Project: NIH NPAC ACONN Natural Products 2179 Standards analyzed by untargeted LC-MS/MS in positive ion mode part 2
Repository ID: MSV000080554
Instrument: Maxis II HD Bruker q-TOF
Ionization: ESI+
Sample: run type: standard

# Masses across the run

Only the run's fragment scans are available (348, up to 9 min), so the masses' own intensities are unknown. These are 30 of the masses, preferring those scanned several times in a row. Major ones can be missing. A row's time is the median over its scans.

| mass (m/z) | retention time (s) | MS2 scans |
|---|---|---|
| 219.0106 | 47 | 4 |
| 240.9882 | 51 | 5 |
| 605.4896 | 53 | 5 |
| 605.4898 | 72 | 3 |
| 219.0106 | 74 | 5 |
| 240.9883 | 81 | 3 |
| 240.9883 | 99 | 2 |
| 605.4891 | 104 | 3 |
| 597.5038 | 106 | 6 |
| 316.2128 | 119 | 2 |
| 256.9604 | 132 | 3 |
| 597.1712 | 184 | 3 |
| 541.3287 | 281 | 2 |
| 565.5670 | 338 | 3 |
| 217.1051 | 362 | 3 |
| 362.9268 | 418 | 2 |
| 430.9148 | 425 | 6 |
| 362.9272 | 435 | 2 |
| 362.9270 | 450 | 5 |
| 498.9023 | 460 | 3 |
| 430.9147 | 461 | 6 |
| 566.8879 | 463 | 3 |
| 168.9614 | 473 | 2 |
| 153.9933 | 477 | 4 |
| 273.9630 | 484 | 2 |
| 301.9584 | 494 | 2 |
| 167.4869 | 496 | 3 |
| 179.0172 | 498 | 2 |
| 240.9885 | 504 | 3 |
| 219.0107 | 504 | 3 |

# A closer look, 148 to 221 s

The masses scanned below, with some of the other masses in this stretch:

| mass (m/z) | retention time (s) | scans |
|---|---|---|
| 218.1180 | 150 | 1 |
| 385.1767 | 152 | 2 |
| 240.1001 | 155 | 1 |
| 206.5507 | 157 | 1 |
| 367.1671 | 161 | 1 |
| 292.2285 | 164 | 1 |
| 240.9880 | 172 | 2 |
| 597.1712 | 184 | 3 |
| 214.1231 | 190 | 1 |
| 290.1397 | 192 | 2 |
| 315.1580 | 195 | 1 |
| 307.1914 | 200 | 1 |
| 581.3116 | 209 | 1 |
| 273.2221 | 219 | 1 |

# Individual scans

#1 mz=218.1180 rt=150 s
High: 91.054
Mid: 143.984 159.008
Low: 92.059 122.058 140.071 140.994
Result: Composition C13H16NO2+; not identified further.

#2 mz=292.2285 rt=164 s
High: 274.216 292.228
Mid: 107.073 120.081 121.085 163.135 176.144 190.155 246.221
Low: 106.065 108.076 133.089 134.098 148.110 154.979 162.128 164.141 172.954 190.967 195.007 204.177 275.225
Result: Ion C18H30NO2+, likely [M+H]+ of C18H29NO2; structure open.

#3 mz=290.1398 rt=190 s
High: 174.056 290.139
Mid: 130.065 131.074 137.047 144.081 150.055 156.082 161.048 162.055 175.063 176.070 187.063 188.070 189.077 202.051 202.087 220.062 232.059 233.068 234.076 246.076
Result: Composition C16H20NO4+; not identified further.

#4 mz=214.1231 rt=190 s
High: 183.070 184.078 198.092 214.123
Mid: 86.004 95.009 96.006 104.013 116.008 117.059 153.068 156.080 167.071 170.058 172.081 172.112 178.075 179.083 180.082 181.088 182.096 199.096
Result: Composition C14H16NO+; not identified further.

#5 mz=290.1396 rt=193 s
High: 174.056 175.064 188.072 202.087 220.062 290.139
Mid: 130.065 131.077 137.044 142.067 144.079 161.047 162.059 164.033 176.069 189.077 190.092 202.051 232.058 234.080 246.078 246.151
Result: Composition C16H20NO4+; not identified further.

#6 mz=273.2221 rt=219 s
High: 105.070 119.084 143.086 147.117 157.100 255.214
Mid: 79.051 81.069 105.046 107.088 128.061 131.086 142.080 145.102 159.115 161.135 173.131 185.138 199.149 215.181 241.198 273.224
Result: Composition C19H29O+; not identified further.

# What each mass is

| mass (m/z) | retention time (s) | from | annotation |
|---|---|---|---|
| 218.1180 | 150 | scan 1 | C13H16NO2+ |
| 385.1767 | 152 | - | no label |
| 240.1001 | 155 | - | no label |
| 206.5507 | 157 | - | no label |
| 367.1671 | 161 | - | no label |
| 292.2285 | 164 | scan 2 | probably C18H29NO2 [M+H]+ |
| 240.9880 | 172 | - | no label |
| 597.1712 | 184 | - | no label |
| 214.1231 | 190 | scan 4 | C14H16NO+ |
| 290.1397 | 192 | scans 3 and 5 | C16H20NO4+ |
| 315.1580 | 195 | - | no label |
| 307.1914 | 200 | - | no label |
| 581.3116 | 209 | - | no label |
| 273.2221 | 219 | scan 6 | C19H29O+ |